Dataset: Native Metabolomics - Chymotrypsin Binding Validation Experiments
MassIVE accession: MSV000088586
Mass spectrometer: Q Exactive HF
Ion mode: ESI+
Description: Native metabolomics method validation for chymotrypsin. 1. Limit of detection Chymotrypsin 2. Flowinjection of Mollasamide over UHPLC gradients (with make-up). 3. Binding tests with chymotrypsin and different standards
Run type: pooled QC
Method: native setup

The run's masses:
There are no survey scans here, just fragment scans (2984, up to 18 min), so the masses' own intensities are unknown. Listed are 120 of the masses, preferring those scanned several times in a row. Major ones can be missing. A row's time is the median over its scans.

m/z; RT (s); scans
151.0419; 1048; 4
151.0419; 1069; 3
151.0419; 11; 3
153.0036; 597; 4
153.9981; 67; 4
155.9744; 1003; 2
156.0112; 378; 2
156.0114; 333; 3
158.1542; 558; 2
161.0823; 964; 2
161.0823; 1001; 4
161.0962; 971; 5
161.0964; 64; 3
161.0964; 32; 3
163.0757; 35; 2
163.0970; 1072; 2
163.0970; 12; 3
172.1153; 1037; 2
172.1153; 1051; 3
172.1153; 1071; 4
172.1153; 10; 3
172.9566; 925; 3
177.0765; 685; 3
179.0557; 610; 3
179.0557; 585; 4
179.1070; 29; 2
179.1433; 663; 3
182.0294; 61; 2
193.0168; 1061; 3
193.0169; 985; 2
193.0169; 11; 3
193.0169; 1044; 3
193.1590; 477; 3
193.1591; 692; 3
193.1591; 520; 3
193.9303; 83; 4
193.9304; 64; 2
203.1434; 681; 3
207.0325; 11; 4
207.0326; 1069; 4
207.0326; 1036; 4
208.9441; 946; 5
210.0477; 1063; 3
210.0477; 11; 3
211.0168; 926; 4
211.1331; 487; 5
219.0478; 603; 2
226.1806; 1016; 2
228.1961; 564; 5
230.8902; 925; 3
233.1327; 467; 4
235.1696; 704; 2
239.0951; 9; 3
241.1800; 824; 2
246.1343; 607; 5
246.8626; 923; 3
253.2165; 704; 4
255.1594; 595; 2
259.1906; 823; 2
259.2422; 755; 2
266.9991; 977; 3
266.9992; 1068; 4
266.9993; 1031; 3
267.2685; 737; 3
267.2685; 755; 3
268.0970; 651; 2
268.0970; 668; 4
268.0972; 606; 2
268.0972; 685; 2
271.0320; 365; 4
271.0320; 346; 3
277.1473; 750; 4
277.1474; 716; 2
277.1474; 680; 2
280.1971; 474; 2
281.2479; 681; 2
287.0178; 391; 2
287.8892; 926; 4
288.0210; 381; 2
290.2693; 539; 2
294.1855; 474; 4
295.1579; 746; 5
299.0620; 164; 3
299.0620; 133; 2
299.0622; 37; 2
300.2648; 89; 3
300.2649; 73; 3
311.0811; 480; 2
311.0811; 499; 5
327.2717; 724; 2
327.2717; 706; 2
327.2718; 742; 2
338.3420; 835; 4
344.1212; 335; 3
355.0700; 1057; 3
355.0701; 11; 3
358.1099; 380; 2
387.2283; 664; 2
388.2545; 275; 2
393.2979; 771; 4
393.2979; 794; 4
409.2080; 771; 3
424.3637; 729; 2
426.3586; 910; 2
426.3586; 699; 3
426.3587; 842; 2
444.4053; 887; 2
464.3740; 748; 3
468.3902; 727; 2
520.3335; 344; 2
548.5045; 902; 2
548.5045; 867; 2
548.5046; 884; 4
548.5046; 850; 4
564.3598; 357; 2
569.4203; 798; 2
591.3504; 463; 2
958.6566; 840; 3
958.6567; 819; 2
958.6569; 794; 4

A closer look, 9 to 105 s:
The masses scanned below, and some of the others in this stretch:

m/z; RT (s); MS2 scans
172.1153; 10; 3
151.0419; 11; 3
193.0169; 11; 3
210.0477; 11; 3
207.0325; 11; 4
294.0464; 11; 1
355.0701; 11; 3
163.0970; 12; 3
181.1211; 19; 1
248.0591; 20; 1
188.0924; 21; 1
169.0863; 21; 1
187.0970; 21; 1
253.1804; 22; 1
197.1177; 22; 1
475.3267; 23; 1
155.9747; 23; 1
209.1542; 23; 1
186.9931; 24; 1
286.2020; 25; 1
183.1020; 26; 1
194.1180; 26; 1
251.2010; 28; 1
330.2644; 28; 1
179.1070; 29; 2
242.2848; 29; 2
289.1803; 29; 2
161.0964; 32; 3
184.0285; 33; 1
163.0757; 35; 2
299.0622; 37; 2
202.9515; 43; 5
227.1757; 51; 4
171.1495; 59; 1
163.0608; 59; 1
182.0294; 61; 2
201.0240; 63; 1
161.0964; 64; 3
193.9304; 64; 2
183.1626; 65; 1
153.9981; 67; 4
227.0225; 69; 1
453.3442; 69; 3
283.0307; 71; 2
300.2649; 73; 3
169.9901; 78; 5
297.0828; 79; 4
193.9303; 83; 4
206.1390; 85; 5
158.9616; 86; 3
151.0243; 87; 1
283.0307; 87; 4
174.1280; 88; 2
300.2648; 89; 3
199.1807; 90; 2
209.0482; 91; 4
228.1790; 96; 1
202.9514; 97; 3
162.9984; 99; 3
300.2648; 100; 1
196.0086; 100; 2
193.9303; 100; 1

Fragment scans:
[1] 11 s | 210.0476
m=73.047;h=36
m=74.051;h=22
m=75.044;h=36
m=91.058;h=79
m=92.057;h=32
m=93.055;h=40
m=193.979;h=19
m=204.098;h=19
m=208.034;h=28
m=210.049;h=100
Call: Fragments with one fitting formula: 75.044 C3H7O2+. No confident formula. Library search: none.

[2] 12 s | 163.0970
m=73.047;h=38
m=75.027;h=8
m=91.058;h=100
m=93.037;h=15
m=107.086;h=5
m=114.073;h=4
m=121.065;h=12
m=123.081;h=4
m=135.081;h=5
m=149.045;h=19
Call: No confident formula. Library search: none.

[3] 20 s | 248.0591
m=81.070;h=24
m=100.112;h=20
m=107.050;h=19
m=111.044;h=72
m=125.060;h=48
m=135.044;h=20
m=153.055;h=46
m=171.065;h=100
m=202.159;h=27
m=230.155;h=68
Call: Fragments with one fitting formula: 125.060 C7H9O2+, 111.044 C6H7O2+, 107.050 C7H7O+, 81.070 C6H9+. No confident formula. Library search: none.

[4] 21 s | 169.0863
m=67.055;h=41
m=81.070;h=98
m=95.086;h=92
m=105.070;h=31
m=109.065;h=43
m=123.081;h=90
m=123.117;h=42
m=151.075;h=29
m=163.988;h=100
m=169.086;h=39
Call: Losses from the precursor: CH2O2 to 123.081, C2H4O2 to 109.065, CH2O2 + H2O to 105.070, C2H2O3 to 95.086. Composition C9H13O3+; not identified further. Confidence 0.99.

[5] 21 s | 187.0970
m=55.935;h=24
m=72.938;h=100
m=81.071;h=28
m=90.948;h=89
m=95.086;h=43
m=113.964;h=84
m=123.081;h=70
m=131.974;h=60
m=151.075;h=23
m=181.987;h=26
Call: Losses from the precursor: 2 H2O to 151.075, CH2O2 + H2O to 123.081. Composition C9H15O4+; not identified further. Another ion of the same compound would help confirm this. Much of the strong signal is not assigned to this ion.

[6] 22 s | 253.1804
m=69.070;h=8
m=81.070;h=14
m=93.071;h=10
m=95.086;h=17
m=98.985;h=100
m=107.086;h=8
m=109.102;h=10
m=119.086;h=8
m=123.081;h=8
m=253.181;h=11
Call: Composition C15H25O3+; not identified further. Much of the strong signal is not assigned to this ion.

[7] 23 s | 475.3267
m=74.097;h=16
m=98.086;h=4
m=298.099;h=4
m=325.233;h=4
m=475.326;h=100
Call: [M+Na]+ of C24H44N4O4; best candidate, uncertain: O=C1CCCCC(=O)NCCCCCCNC(=O)CCCCC(=O)NCCCCCCN1. Confidence 0.63. Class: Lactams. Another ion of the same compound would help confirm this.

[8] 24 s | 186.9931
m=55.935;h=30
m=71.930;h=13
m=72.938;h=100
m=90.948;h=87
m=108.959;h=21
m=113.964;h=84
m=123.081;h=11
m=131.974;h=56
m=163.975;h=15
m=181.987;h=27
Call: Reads as inorganic or metal-containing ion. Confidence 0.80.

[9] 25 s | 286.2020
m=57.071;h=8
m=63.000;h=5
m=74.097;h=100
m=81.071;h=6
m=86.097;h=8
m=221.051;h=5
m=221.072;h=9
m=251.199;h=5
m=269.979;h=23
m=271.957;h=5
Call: Fragments with one fitting formula: 86.097 C5H12N+, 74.097 C4H12N+, 57.071 C4H9+. Candidate ion formulas, none certain: C15H28NO4+ 0.51. Top candidate: [M+H]+ of C15H27NO4. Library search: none.

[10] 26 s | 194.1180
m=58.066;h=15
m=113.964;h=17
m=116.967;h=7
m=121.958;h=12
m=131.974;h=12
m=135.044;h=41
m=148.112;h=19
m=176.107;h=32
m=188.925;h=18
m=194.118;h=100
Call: Losses from the precursor: CH2O2 to 148.112, C3H9N to 135.044. C11H16NO2+; most likely C11H15NO2 as [M+H]+. No structure assigned.

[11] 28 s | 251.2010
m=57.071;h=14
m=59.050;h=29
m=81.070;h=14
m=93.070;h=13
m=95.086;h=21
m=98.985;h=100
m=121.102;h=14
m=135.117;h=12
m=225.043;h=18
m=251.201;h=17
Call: C16H27O2+; most likely C16H26O2 as [M+H]+. No structure assigned.

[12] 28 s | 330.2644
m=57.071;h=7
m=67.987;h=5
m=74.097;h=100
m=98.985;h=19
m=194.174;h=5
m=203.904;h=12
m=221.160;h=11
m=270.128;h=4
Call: Fragments with one fitting formula: 74.097 C4H12N+. Candidate ion formulas, none certain: C18H36NO4+ 0.46. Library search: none.

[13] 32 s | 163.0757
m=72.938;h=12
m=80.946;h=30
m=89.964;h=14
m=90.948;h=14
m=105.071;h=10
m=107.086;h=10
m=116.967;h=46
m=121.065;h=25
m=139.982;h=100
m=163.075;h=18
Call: Losses from the precursor: C2H2O to 121.065. Best ion formula, uncertain: C10H11O2+. This spectrum alone may not be enough to confirm it. Much of the strong signal is not assigned to this ion.

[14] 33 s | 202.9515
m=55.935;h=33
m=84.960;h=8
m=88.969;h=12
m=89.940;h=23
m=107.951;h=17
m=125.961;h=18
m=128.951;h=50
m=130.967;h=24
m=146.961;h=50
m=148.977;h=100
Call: Reads as inorganic or metal-containing ion. Confidence 0.80.

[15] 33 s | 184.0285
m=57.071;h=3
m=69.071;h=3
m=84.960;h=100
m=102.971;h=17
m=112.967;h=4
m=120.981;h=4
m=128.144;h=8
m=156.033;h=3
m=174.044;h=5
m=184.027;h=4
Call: Reads as inorganic or metal-containing ion. Confidence 0.80.

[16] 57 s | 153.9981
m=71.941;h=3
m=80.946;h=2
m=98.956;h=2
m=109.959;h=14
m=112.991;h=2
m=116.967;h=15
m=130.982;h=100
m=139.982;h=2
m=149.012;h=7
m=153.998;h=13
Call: Reads as inorganic or metal-containing ion. Confidence 0.80.

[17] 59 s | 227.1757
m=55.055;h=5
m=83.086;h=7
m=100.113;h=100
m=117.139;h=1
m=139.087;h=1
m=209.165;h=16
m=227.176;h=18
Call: Composition C12H23N2O2+; not identified further. Confidence 1.00.

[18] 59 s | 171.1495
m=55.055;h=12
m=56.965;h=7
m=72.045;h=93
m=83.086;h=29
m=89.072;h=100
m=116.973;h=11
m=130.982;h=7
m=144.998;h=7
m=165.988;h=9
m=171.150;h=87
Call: C9H19N2O+; most likely C9H18N2O as [M+H]+. No structure assigned. Confidence 0.91.
Possible structures for C9H18N2O [M+H]+ (probability): 3-Cyclohexyl-1,1-dimethylurea, CN(C)C(=O)NC1CCCCC1: 26%; something else: 74%

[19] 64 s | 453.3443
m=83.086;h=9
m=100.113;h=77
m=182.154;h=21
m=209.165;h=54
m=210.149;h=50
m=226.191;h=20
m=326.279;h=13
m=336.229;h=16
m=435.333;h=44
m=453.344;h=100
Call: Composition C24H45N4O4+; not identified further. Confidence 1.00. Class: Lactams.

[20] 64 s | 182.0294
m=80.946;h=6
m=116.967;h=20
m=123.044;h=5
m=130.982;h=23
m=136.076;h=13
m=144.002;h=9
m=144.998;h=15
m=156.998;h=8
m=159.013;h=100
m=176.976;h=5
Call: No confident formula. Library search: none.

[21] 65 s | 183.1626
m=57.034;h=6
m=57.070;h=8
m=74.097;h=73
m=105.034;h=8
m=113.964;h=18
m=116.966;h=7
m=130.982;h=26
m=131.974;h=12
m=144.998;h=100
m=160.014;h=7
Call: Fragments with one fitting formula: 74.097 C4H12N+. No confident formula. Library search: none.

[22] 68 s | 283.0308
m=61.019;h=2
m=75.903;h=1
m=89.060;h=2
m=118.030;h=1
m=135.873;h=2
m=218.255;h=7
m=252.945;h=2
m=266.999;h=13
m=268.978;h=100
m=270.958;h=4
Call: Reads as inorganic or metal-containing ion. Confidence 0.80.

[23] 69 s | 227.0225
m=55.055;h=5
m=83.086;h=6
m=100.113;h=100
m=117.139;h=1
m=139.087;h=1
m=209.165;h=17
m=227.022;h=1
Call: Reads as inorganic or metal-containing ion. A better scan would help confirm this. Confidence 0.78.

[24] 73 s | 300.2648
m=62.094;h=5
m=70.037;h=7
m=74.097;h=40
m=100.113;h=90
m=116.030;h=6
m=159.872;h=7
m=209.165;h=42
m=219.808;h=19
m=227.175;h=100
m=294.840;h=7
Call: Fragments with one fitting formula: 100.113 C6H14N+, 74.097 C4H12N+. No confident formula. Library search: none.

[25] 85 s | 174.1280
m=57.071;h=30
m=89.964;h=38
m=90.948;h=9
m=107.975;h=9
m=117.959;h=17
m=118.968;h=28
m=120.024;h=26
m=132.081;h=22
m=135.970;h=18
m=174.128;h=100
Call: Losses from the precursor: C3H6 to 132.081. Best ion formula, uncertain: C12H16N+. This spectrum alone may not be enough to confirm it.

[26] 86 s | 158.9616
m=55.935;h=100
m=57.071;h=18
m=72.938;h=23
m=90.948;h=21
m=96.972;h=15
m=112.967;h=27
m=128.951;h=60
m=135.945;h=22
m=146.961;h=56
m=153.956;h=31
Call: Reads as salt cluster ion. Confidence 0.80.

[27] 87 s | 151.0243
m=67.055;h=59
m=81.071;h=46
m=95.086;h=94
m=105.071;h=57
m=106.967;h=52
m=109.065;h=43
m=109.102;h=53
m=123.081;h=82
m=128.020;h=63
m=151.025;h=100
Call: No confident formula. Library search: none.

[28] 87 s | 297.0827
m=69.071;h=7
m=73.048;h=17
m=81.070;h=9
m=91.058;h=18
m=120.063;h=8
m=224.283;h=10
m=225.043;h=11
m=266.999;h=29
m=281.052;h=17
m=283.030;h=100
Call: Probably not a sample metabolite as such: iron adduct ion, FeC10H25O4S+. Confidence 0.68.

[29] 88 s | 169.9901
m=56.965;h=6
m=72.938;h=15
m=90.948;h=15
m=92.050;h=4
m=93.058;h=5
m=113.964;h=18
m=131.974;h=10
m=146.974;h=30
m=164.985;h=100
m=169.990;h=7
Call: Reads as inorganic or metal-containing ion. Confidence 0.80.

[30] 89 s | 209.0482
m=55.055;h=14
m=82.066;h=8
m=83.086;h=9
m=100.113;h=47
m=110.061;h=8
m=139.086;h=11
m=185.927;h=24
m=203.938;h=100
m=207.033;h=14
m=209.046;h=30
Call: Reads as inorganic or metal-containing ion. A better scan would help confirm this. Confidence 0.78.

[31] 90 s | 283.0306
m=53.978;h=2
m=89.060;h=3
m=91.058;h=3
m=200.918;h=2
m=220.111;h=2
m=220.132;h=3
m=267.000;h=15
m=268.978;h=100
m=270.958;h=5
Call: Reads as inorganic or metal-containing ion. Confidence 0.80.

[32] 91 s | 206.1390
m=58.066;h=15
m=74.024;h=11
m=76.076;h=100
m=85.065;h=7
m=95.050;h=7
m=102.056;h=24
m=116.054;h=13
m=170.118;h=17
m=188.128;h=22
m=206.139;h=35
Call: Neutral formula C9H19NO4 ([M+H]+); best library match Dexpanthenol, SMILES CC(C)(CO)C(O)C(=O)NCCCO. Class: Lipids and lipid-like molecules / Fatty Acyls.

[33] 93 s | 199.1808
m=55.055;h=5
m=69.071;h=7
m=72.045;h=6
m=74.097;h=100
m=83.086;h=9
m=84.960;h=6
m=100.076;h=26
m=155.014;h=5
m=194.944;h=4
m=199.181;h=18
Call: C11H23N2O+; most likely C11H22N2O as [M+H]+. No structure assigned. Confidence 0.93. Class: Organic carbonic acids and derivatives.
Possible structures for C11H22N2O [M+H]+ (probability): 3-cyclohexyl-1,1-diethylurea, CCN(CC)C(=O)NC1CCCCC1: 20%; something else: 80%

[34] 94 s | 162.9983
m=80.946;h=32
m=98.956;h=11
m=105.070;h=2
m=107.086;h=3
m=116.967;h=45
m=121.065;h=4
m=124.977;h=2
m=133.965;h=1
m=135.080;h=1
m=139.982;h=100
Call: Reads as inorganic or metal-containing ion. Confidence 0.80.

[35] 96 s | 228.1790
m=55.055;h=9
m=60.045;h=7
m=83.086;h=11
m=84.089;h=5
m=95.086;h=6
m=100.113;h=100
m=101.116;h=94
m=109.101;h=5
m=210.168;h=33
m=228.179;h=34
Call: Losses from the precursor: H2O to 210.168. Fragments with one fitting formula: 100.113 C6H14N+, 95.086 C7H11+, 83.086 C6H11+, 55.055 C4H7+. No confident formula. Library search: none.

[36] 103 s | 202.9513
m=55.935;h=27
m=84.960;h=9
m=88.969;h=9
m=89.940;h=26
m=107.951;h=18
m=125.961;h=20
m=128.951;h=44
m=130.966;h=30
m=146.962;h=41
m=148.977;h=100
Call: Reads as inorganic or metal-containing ion. Confidence 0.80.

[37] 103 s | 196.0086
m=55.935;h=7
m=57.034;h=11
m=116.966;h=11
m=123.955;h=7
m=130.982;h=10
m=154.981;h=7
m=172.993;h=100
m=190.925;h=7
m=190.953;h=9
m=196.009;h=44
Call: Reads as inorganic or metal-containing ion. Confidence 0.80.

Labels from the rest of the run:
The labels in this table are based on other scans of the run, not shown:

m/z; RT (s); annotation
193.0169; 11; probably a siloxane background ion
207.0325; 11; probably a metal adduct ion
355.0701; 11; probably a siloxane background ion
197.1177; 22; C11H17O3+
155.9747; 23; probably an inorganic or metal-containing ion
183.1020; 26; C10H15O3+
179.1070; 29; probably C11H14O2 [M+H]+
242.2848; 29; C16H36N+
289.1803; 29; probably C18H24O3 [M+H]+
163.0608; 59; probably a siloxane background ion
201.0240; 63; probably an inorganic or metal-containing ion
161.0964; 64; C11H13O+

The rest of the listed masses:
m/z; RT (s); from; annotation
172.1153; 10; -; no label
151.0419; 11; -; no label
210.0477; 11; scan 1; no label
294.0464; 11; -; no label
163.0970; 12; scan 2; no label
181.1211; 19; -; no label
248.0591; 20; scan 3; no label
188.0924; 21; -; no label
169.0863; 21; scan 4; C9H13O3+
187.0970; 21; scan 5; probably C9H15O4+ (the spectrum may be mixed)
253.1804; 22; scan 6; probably C15H25O3+ (the spectrum may be mixed)
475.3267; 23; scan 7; tentatively O=C1CCCCC(=O)NCCCCCCNC(=O)CCCCC(=O)NCCCCCCN1, C24H44N4O4 [M+Na]+, usually a lab contaminant
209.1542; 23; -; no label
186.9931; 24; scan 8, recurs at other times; probably an inorganic or metal-containing ion (perhaps background, or a peak's tail)
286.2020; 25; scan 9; no label
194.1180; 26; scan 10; probably C11H15NO2 [M+H]+
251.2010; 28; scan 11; probably C16H26O2 [M+H]+
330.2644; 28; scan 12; no label
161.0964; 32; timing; probably [M+H-H2O]+ of the molecule that gives 179.1070 (C11H14O2)
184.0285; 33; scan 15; probably an inorganic or metal-containing ion
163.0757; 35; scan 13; tentatively C10H11O2+ (the spectrum may be mixed)
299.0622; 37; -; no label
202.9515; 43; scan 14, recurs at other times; probably an inorganic or metal-containing ion (perhaps background, or a peak's tail)
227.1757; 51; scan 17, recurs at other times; C12H23N2O2+ (perhaps background, or a peak's tail)
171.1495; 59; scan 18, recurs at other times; probably C9H18N2O [M+H]+ (perhaps background, or a peak's tail)
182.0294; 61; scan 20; no label
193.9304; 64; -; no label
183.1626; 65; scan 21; no label
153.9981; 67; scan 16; probably an inorganic or metal-containing ion
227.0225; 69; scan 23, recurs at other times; probably an inorganic or metal-containing ion (perhaps background, or a peak's tail)
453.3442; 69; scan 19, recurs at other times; C24H45N4O4+ (perhaps background, or a peak's tail)
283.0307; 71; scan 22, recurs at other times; probably an inorganic or metal-containing ion (perhaps background, or a peak's tail)
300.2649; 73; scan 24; no label
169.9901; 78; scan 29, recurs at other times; probably an inorganic or metal-containing ion (perhaps background, or a peak's tail)
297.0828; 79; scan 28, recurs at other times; probably an iron adduct ion (perhaps background, or a peak's tail)
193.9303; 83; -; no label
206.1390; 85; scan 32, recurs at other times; putatively Dexpanthenol, C9H19NO4 [M+H]+ (perhaps background, or a peak's tail)
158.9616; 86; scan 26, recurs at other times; probably a salt cluster ion (perhaps background, or a peak's tail)
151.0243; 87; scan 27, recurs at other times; no label (perhaps background, or a peak's tail)
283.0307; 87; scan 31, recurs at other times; probably an inorganic or metal-containing ion (perhaps background, or a peak's tail)
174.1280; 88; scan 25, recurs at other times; tentatively C12H16N+ (perhaps background, or a peak's tail)
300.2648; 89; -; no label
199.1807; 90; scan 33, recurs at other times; probably C11H22N2O [M+H]+ (perhaps background, or a peak's tail)
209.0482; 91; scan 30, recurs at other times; probably an inorganic or metal-containing ion (perhaps background, or a peak's tail)
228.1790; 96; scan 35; no label
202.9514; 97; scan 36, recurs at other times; probably an inorganic or metal-containing ion (perhaps background, or a peak's tail)
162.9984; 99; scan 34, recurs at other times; probably an inorganic or metal-containing ion (perhaps background, or a peak's tail)
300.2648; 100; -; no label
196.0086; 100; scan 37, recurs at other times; probably an inorganic or metal-containing ion (perhaps background, or a peak's tail)
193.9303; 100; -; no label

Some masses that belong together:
- At 29 s, 2 masses probably come from one molecule, C11H14O2: 179.1070 [M+H]+ and 161.0964 [M+H-H2O]+.